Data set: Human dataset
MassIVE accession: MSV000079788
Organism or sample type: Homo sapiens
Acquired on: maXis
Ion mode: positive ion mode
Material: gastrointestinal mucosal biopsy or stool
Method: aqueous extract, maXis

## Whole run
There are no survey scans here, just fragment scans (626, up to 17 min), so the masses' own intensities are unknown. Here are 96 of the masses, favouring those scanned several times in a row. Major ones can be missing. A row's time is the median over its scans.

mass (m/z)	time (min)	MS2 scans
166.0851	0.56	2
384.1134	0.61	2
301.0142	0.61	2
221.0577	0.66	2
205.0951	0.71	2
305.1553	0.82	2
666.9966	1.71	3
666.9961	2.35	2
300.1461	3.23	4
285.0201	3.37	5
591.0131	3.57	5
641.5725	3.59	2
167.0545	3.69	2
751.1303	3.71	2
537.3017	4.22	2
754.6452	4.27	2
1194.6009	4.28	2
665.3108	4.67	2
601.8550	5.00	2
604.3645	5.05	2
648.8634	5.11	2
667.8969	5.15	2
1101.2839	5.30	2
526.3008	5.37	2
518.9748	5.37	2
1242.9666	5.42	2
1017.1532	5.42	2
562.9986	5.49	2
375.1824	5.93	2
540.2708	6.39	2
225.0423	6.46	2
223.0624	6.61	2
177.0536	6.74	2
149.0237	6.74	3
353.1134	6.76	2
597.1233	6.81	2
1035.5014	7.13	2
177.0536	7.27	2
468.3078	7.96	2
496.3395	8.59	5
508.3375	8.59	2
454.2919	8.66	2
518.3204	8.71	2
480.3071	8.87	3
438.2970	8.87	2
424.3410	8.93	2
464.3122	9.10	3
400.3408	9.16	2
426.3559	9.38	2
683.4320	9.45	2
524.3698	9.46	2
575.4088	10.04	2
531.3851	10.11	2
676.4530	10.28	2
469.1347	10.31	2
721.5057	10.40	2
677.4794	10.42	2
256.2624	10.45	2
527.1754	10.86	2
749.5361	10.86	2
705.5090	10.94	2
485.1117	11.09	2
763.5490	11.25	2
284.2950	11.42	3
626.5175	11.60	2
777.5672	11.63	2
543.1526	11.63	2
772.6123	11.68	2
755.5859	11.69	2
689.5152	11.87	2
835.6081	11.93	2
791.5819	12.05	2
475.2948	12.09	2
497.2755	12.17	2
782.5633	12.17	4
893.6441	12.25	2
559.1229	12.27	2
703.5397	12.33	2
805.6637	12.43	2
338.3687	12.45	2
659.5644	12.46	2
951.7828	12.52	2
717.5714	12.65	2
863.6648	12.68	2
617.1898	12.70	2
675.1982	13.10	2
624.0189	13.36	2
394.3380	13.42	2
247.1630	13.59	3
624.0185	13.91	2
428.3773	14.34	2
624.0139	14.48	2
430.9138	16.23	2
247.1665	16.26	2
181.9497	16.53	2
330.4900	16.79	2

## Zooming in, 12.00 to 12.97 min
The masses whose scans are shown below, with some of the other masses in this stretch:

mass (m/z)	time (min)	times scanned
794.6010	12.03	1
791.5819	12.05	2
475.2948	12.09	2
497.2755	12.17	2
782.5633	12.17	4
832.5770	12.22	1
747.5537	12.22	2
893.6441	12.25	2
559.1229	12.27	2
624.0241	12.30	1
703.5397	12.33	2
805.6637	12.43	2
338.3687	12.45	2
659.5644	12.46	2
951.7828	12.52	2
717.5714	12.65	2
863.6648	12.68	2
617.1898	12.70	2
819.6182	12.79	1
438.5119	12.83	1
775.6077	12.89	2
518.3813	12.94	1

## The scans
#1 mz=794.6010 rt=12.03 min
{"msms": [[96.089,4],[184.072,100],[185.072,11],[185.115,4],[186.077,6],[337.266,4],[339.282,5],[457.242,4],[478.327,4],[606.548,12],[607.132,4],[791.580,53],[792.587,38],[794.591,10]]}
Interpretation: Level 3: PC O-38:5 | C46H84NO7P | [M+H]+. Sum composition; the individual chains are not resolved.
Assigned peaks: 186.077 C8H12NO4+ | 184.072 C5H15NO4P+

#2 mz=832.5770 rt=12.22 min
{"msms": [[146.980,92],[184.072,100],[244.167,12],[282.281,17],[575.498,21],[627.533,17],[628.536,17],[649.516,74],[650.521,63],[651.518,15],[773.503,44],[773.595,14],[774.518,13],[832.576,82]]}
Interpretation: Ion formula probably C46H84NNaO8P+. (p = 0.59).
Assigned peaks: 832.576 C46H84NNaO8P+ (precursor) | 773.503 C43H75NaO8P+ (loss of C3H9N)

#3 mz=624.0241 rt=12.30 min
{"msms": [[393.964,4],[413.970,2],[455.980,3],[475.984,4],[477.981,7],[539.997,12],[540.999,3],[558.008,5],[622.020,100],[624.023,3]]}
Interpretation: Reads as inorganic or metal-containing ion. A better scan would help confirm this. (p = 0.64)

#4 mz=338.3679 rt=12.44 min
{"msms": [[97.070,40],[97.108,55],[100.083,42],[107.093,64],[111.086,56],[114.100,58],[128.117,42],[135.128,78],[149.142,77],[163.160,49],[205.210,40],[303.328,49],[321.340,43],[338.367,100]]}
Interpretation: Neutral losses: NH3 to 321.340. Fragments with one fitting formula: 128.117 C6H14N3+.

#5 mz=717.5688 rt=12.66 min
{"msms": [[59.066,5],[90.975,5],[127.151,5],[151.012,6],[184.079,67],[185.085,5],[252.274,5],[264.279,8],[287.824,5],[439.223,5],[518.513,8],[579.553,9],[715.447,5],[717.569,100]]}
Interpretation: Unassigned.

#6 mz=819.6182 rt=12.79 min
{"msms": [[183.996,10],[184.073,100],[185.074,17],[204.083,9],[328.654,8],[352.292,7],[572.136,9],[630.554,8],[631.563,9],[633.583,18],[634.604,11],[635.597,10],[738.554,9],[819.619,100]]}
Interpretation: A weak lead: PC 36:2;O, C44H84NO9P, [M+NH4]+. (p = 0.56).
Assigned peaks: 819.619 C44H88N2O9P+ (precursor) | 630.554 C37H77NO4P+ | 184.073 C5H15NO4P+

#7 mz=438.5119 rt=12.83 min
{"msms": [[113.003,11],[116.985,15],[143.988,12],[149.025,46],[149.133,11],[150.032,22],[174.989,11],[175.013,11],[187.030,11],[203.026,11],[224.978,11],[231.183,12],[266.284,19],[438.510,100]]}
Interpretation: Fragments with one fitting formula: 149.133 C11H17+.

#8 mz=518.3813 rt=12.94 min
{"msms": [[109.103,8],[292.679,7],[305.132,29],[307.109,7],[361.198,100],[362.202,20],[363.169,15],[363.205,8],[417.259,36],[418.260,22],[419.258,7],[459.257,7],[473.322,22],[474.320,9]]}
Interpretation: Neutral losses: C2H7N to 473.322. Formula candidates: C31H52NO5+, score 0.31.

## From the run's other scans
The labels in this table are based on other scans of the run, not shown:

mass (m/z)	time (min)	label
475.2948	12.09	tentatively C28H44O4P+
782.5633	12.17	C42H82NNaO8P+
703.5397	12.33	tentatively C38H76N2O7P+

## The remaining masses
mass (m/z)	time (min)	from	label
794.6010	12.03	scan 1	PC O-38:5, C46H84NO7P [M+H]+
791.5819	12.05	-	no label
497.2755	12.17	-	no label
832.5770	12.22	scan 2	tentatively C46H84NNaO8P+
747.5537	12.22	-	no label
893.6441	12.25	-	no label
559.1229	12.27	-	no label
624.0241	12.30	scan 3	probably an inorganic or metal-containing ion
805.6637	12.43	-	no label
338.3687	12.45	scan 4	no label
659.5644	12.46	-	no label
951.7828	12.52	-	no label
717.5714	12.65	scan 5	no label
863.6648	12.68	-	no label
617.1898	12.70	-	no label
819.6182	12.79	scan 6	tentatively PC 36:2;O, C44H84NO9P [M+NH4]+
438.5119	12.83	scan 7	no label
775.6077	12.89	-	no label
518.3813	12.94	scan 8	no label